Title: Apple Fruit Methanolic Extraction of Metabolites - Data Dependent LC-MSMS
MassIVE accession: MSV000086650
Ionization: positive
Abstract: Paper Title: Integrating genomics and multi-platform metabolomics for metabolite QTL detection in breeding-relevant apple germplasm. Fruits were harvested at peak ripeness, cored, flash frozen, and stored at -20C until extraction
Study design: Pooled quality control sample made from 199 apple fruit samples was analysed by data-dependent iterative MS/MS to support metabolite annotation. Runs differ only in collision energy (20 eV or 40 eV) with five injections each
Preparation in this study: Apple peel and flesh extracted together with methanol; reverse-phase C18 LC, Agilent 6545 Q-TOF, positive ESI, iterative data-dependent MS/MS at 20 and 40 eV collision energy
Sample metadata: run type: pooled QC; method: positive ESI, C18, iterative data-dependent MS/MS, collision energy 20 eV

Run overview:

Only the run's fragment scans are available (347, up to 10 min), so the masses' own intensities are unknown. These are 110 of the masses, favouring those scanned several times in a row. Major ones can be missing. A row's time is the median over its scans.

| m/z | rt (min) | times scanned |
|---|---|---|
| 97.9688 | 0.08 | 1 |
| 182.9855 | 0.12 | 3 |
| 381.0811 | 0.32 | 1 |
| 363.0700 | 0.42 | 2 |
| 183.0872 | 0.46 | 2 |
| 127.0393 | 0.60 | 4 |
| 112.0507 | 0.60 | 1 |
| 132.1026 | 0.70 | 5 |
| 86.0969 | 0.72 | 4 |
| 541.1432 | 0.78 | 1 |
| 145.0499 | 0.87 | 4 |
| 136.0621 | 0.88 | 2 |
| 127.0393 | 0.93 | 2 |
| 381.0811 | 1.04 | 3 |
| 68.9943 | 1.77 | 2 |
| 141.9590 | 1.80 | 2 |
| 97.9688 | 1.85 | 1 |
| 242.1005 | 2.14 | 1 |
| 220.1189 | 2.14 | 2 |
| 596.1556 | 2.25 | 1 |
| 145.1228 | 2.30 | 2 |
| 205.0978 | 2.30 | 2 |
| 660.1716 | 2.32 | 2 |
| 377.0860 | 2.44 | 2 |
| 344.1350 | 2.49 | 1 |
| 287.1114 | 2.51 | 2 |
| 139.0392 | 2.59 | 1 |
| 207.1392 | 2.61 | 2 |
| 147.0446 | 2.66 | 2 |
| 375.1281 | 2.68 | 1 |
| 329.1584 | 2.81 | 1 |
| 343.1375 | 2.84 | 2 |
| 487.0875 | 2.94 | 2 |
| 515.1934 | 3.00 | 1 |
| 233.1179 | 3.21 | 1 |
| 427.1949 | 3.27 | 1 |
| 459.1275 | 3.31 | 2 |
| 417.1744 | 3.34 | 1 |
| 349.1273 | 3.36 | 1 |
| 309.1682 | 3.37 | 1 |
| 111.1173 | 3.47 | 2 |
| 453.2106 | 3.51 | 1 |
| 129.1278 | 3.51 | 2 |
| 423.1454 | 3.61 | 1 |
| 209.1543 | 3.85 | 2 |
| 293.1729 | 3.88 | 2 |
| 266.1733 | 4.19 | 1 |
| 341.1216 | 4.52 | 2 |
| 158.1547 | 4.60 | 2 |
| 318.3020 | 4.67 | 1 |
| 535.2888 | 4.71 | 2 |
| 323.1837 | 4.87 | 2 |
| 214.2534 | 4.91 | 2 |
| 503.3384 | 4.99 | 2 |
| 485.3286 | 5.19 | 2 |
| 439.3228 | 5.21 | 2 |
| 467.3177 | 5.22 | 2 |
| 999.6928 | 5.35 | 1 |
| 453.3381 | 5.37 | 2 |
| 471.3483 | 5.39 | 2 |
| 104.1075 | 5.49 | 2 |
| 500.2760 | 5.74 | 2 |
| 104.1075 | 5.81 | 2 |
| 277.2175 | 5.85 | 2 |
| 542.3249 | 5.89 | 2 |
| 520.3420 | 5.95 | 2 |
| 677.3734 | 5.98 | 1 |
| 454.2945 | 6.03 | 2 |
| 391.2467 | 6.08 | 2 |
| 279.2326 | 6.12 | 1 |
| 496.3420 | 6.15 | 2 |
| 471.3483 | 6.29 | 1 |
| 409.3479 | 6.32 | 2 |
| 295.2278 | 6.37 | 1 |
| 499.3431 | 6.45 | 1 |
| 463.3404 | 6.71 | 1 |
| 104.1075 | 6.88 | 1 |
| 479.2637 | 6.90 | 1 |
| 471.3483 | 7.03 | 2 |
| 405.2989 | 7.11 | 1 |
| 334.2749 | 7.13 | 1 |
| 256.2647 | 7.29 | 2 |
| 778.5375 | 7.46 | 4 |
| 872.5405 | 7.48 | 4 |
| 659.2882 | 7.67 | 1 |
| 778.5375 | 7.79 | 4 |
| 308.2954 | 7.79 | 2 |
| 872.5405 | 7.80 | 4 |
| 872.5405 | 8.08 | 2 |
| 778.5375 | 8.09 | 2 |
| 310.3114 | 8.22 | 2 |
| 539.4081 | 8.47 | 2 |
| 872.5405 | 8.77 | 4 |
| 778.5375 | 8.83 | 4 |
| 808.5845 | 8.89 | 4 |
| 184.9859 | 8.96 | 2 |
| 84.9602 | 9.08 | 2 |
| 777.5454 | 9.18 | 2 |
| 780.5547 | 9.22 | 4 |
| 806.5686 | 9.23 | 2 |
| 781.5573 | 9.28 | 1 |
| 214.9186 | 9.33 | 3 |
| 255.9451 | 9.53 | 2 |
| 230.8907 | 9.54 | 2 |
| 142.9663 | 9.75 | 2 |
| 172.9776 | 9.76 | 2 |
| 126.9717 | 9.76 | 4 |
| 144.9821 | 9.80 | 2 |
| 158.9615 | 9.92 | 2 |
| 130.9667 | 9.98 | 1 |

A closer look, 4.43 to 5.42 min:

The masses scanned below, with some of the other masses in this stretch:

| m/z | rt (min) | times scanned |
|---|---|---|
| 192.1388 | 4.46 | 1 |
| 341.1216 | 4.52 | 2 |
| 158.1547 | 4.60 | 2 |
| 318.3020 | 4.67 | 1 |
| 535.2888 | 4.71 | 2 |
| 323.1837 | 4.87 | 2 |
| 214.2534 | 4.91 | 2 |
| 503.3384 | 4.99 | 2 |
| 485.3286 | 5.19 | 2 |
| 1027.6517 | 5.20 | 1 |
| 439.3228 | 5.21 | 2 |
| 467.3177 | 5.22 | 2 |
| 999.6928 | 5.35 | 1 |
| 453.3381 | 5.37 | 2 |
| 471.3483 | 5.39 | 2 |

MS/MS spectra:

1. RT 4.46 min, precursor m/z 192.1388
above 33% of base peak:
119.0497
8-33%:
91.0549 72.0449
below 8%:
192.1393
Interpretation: [M+H]+ of DEET (C12H17NO); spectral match. CCN(CC)C(=O)c1cccc(C)c1.
Fragment ions: m/z 72.0449 C3H6NO+; m/z 91.0549 C7H7+ from *c1cccc(C)c1; m/z 119.0497 C8H7O+ from *C(=O)c1cccc(C)c1; m/z 192.1393 precursor

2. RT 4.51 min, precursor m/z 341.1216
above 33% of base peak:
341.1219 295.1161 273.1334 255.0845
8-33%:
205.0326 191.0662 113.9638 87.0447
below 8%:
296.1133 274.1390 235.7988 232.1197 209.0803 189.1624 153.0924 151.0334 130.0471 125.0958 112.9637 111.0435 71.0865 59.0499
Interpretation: Ion C14H22NaO8+, likely [M+Na]+ of C14H22O8; structure open.
Fragment ions: m/z 59.0499 C3H7O+; m/z 71.0865 C5H11+; m/z 87.0447 C4H7O2+; m/z 111.0435 C6H7O2+; m/z 125.0958 C8H13O+; m/z 153.0924 C9H13O2+; m/z 205.0326 C5H10NaO7+; m/z 209.0803 C11H13O4+; m/z 255.0845 C10H16NaO6+ (C4H6O2 lost); m/z 273.1334 C13H21O6+ (CHNaO2 lost); m/z 295.1161 C13H20NaO6+ (CH2O2 lost); m/z 341.1219 precursor
Chance of each structure for C14H22O8 [M+Na]+: O=COCCCOC(=O)CCCCC(=O)OCCCOC=O (in silico) (7%); CC(COC(=O)CCCCC(=O)OCC(C)OC=O)OC=O (in silico) (4%); other (89%)

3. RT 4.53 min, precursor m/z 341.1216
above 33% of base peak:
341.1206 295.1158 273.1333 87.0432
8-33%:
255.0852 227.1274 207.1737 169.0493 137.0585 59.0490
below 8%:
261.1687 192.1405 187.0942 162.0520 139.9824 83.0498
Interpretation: Ion C14H22NaO8+, likely [M+Na]+ of C14H22O8; structure open.
Fragment ions: m/z 59.0490 C3H7O+; m/z 83.0498 C5H7O+; m/z 137.0585 C6H10NaO2+; m/z 169.0493 C8H9O4+; m/z 187.0942 C7H16NaO4+; m/z 255.0852 C10H16NaO6+ (C4H6O2 lost); m/z 273.1333 C13H21O6+ (CHNaO2 lost); m/z 295.1158 C13H20NaO6+ (CH2O2 lost); m/z 341.1206 precursor
Chance of each structure for C14H22O8 [M+Na]+: O=COCCCOC(=O)CCCCC(=O)OCCCOC=O (in silico) (7%); CC(COC(=O)CCCCC(=O)OCC(C)OC=O)OC=O (in silico) (4%); other (89%)

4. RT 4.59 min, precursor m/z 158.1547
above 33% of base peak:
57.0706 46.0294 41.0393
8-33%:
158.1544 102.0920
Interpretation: Ion C9H20NO+, likely [M+H]+ of C9H19NO; structure open. Likely class: Carboxylic acids and derivatives.
Fragment ions: m/z 41.0393 C3H5+; m/z 46.0294 CH4NO+; m/z 57.0706 C4H9+; m/z 102.0920 C5H12NO+ (C4H8 lost); m/z 158.1544 precursor

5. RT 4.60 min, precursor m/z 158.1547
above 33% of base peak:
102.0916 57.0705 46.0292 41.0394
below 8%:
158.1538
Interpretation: Ion C9H20NO+, likely [M+H]+ of C9H19NO; structure open. Likely class: Carboxylic acids and derivatives.
Fragment ions: m/z 41.0394 C3H5+; m/z 46.0292 CH4NO+; m/z 57.0705 C4H9+; m/z 102.0916 C5H12NO+ (C4H8 lost); m/z 158.1538 precursor

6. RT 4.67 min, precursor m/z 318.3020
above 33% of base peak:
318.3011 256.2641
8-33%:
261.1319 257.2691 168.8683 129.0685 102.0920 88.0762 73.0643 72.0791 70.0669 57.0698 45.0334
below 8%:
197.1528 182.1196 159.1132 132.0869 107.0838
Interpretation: Best ion formula, uncertain: C18H40NO3+.
Fragment ions: m/z 45.0334 C2H5O+; m/z 57.0698 C4H9+; m/z 73.0643 C4H9O+; m/z 88.0762 C4H10NO+; m/z 102.0920 C5H12NO+; m/z 256.2641 C16H34NO+ (C2H6O2 lost); m/z 318.3011 precursor

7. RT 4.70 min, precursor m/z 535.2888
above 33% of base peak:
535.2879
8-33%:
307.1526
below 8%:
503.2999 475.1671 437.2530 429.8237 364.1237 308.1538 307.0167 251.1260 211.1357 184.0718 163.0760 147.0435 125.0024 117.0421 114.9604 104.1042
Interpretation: Best ion formula, uncertain: C27H44NaO9+.
Fragment ions: m/z 147.0435 C9H7O2+; m/z 163.0760 C10H11O2+; m/z 251.1260 C12H20NaO4+; m/z 307.1526 C15H24NaO5+; m/z 535.2879 precursor

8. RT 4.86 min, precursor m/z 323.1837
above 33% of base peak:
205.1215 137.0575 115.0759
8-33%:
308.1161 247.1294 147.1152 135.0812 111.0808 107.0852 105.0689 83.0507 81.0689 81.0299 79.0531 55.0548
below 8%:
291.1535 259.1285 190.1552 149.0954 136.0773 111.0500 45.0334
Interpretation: Small ions: 115.0759 C6H11O2+, 107.0852 C8H11+, 55.0548 C4H7+, 45.0334 C2H5O+. No formula scored well. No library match.

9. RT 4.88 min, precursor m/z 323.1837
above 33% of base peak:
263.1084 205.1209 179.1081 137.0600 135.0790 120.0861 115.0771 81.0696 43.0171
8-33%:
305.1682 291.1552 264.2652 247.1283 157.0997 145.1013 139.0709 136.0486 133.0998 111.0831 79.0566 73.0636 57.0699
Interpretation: Small ions: 145.1013 C11H13+, 81.0696 C6H9+, 57.0699 C4H9+, 43.0171 C2H3O+. No formula scored well. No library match.

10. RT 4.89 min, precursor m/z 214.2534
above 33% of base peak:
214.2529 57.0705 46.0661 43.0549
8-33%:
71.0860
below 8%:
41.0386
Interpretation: [M+H]+ of C14H31N: N,N-Dimethyldodecylamine, CCCCCCCCCCCCN(C)C, or an isomer much like it. Likely class: Organonitrogen compounds.
Fragment ions: m/z 41.0386 C3H5+; m/z 43.0549 C3H7+; m/z 46.0661 C2H8N+; m/z 57.0705 C4H9+; m/z 71.0860 C5H11+; m/z 214.2529 precursor

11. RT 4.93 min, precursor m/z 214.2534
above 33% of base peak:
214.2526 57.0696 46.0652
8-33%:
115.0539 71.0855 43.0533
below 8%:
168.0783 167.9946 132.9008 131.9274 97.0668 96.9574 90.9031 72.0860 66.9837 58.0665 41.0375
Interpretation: [M+H]+ of C14H31N; a weak lead is N,N-Dimethyldodecylamine, CCCCCCCCCCCCN(C)C or something close to it. A better scan would help confirm this.
Fragment ions: m/z 46.0652 C2H8N+; m/z 57.0696 C4H9+; m/z 71.0855 C5H11+; m/z 214.2526 precursor

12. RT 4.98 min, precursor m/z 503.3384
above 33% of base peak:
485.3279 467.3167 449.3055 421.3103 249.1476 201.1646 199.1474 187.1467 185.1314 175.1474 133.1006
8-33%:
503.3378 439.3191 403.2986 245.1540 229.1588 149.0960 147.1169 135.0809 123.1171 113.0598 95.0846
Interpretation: The ion is C30H47O6+. Likely class: Prenol lipids.
Fragment ions: m/z 113.0598 C6H9O2+; m/z 123.1171 C9H15+; m/z 133.1006 C10H13+; m/z 135.0809 C9H11O+; m/z 147.1169 C11H15+; m/z 149.0960 C10H13O+; m/z 201.1646 C15H21+; m/z 229.1588 C16H21O+; m/z 245.1540 C16H21O2+; m/z 403.2986 C29H39O+; m/z 421.3103 C29H41O2+; m/z 449.3055 C30H41O3+ (3 H2O lost); m/z 467.3167 C30H43O4+ (2 H2O lost); m/z 485.3279 C30H45O5+ (H2O lost); m/z 503.3378 precursor

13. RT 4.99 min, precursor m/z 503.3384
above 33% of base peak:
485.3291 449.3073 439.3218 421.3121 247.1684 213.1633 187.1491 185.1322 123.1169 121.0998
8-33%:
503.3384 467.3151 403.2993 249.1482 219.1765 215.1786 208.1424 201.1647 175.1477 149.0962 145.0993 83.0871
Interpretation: The ion is C30H47O6+.
Fragment ions: m/z 123.1169 C9H15+; m/z 149.0962 C10H13O+; m/z 175.1477 C13H19+; m/z 185.1322 C14H17+; m/z 187.1491 C14H19+; m/z 201.1647 C15H21+; m/z 213.1633 C16H21+; m/z 249.1482 C15H21O3+; m/z 403.2993 C29H39O+; m/z 421.3121 C29H41O2+; m/z 439.3218 C29H43O3+ (CH2O2 + H2O lost); m/z 449.3073 C30H41O3+ (3 H2O lost); m/z 467.3151 C30H43O4+ (2 H2O lost); m/z 485.3291 C30H45O5+ (H2O lost); m/z 503.3384 precursor

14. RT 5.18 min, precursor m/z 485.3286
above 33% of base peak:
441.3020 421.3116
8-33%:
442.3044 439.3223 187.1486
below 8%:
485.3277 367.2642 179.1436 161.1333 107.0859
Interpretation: The ion is C30H45O5+.
Fragment ions: m/z 107.0859 C8H11+; m/z 161.1333 C12H17+; m/z 179.1436 C12H19O+; m/z 187.1486 C14H19+; m/z 367.2642 C25H35O2+; m/z 421.3116 C29H41O2+ (CH2O2 + H2O lost); m/z 439.3223 C29H43O3+ (CH2O2 lost); m/z 441.3020 C28H41O4+ (C2H4O lost); m/z 485.3277 precursor

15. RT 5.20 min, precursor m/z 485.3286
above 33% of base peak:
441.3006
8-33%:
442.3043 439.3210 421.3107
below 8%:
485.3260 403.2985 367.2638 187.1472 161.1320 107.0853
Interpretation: The ion is C30H45O5+.
Fragment ions: m/z 107.0853 C8H11+; m/z 161.1320 C12H17+; m/z 367.2638 C25H35O2+; m/z 403.2985 C29H39O+; m/z 421.3107 C29H41O2+ (CH2O2 + H2O lost); m/z 439.3210 C29H43O3+ (CH2O2 lost); m/z 441.3006 C28H41O4+ (C2H4O lost); m/z 485.3260 precursor

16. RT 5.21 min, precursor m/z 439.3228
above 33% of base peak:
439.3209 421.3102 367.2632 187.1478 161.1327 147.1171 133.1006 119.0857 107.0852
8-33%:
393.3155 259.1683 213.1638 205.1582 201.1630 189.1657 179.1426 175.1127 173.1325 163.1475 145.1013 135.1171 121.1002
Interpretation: The ion is C29H43O3+.
Fragment ions: m/z 107.0852 C8H11+; m/z 119.0857 C9H11+; m/z 133.1006 C10H13+; m/z 135.1171 C10H15+; m/z 145.1013 C11H13+; m/z 147.1171 C11H15+; m/z 161.1327 C12H17+; m/z 173.1325 C13H17+; m/z 175.1127 C12H15O+; m/z 179.1426 C12H19O+; m/z 187.1478 C14H19+; m/z 205.1582 C14H21O+; m/z 213.1638 C16H21+; m/z 367.2632 C25H35O2+ (C4H8O lost); m/z 393.3155 C28H41O+ (CH2O2 lost); m/z 421.3102 C29H41O2+ (H2O lost); m/z 439.3209 precursor

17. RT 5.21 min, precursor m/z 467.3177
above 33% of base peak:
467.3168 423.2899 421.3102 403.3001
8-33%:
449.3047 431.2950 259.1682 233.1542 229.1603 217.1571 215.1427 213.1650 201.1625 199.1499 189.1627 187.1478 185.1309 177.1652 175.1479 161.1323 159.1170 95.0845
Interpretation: The ion is C30H43O4+.
Fragment ions: m/z 159.1170 C12H15+; m/z 161.1323 C12H17+; m/z 175.1479 C13H19+; m/z 177.1652 C13H21+; m/z 187.1478 C14H19+; m/z 213.1650 C16H21+; m/z 215.1427 C15H19O+; m/z 229.1603 C16H21O+; m/z 233.1542 C15H21O2+; m/z 403.3001 C29H39O+ (CH2O2 + H2O lost); m/z 421.3102 C29H41O2+ (CH2O2 lost); m/z 423.2899 C28H39O3+ (C2H4O lost); m/z 431.2950 C30H39O2+ (2 H2O lost); m/z 449.3047 C30H41O3+ (H2O lost); m/z 467.3168 precursor

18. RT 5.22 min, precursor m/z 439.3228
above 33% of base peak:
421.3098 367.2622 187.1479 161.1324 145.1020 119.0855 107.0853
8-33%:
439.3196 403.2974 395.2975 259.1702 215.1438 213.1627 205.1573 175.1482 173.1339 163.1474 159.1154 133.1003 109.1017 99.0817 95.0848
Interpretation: The ion is C29H43O3+.
Fragment ions: m/z 95.0848 C7H11+; m/z 107.0853 C8H11+; m/z 109.1017 C8H13+; m/z 119.0855 C9H11+; m/z 145.1020 C11H13+; m/z 161.1324 C12H17+; m/z 173.1339 C13H17+; m/z 175.1482 C13H19+; m/z 187.1479 C14H19+; m/z 215.1438 C15H19O+; m/z 259.1702 C17H23O2+; m/z 367.2622 C25H35O2+ (C4H8O lost); m/z 395.2975 C27H39O2+ (C2H4O lost); m/z 421.3098 C29H41O2+ (H2O lost); m/z 439.3196 precursor

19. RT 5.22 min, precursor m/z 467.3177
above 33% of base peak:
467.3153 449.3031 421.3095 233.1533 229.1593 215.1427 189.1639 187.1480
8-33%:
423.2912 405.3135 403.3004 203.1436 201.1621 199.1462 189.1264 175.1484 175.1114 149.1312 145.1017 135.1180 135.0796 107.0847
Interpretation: The ion is C30H43O4+.
Fragment ions: m/z 135.1180 C10H15+; m/z 145.1017 C11H13+; m/z 175.1114 C12H15O+; m/z 175.1484 C13H19+; m/z 187.1480 C14H19+; m/z 189.1639 C14H21+; m/z 203.1436 C14H19O+; m/z 215.1427 C15H19O+; m/z 229.1593 C16H21O+; m/z 233.1533 C15H21O2+; m/z 403.3004 C29H39O+ (CH2O2 + H2O lost); m/z 421.3095 C29H41O2+ (CH2O2 lost); m/z 423.2912 C28H39O3+ (C2H4O lost); m/z 467.3153 precursor

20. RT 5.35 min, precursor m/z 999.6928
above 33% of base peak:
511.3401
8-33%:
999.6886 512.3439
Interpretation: Best ion formula, uncertain: C60H96NaO10+.

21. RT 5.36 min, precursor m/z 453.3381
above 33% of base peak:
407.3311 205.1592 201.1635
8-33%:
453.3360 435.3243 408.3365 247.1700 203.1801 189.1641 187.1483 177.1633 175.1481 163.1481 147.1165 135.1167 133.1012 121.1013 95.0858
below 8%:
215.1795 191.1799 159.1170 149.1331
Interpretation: The ion is C30H45O3+. Likely class: Prenol lipids.
Fragment ions: m/z 95.0858 C7H11+; m/z 121.1013 C9H13+; m/z 133.1012 C10H13+; m/z 135.1167 C10H15+; m/z 147.1165 C11H15+; m/z 149.1331 C11H17+; m/z 159.1170 C12H15+; m/z 163.1481 C12H19+; m/z 175.1481 C13H19+; m/z 177.1633 C13H21+; m/z 187.1483 C14H19+; m/z 189.1641 C14H21+; m/z 191.1799 C14H23+; m/z 201.1635 C15H21+; m/z 203.1801 C15H23+; m/z 205.1592 C14H21O+; m/z 215.1795 C16H23+; m/z 247.1700 C16H23O2+; m/z 407.3311 C29H43O+ (CH2O2 lost); m/z 453.3360 precursor

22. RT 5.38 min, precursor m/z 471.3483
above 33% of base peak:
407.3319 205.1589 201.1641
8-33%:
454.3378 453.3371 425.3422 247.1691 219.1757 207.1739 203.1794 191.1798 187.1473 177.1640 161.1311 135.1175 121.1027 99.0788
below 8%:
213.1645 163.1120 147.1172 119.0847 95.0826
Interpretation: The ion is C30H47O4+. Likely class: Prenol lipids.
Fragment ions: m/z 135.1175 C10H15+; m/z 147.1172 C11H15+; m/z 163.1120 C11H15O+; m/z 177.1640 C13H21+; m/z 191.1798 C14H23+; m/z 201.1641 C15H21+; m/z 203.1794 C15H23+; m/z 205.1589 C14H21O+; m/z 207.1739 C14H23O+; m/z 213.1645 C16H21+; m/z 219.1757 C15H23O+; m/z 247.1691 C16H23O2+; m/z 407.3319 C29H43O+ (CH2O2 + H2O lost); m/z 425.3422 C29H45O2+ (CH2O2 lost); m/z 453.3371 C30H45O3+ (H2O lost)

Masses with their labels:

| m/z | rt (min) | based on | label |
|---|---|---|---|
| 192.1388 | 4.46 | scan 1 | putatively DEET, C12H17NO [M+H]+ |
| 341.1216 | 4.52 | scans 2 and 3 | probably C14H22O8 [M+Na]+ |
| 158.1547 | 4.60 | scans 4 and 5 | probably C9H19NO [M+H]+ |
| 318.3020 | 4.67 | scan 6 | tentatively C18H40NO3+ |
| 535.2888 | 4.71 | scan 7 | tentatively C27H44NaO9+ |
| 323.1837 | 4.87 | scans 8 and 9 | unassigned |
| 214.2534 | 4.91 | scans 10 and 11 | N,N-Dimethyldodecylamine or an isomer, C14H31N [M+H]+, usually a lab contaminant |
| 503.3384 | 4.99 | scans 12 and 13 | C30H47O6+ |
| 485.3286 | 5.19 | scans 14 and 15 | C30H45O5+ |
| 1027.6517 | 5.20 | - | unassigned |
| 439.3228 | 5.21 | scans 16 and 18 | C29H43O3+ |
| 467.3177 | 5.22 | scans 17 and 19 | C30H43O4+ |
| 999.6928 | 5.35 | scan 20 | tentatively C60H96NaO10+ |
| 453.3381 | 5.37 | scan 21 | C30H45O3+ |
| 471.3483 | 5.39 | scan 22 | C30H47O4+ |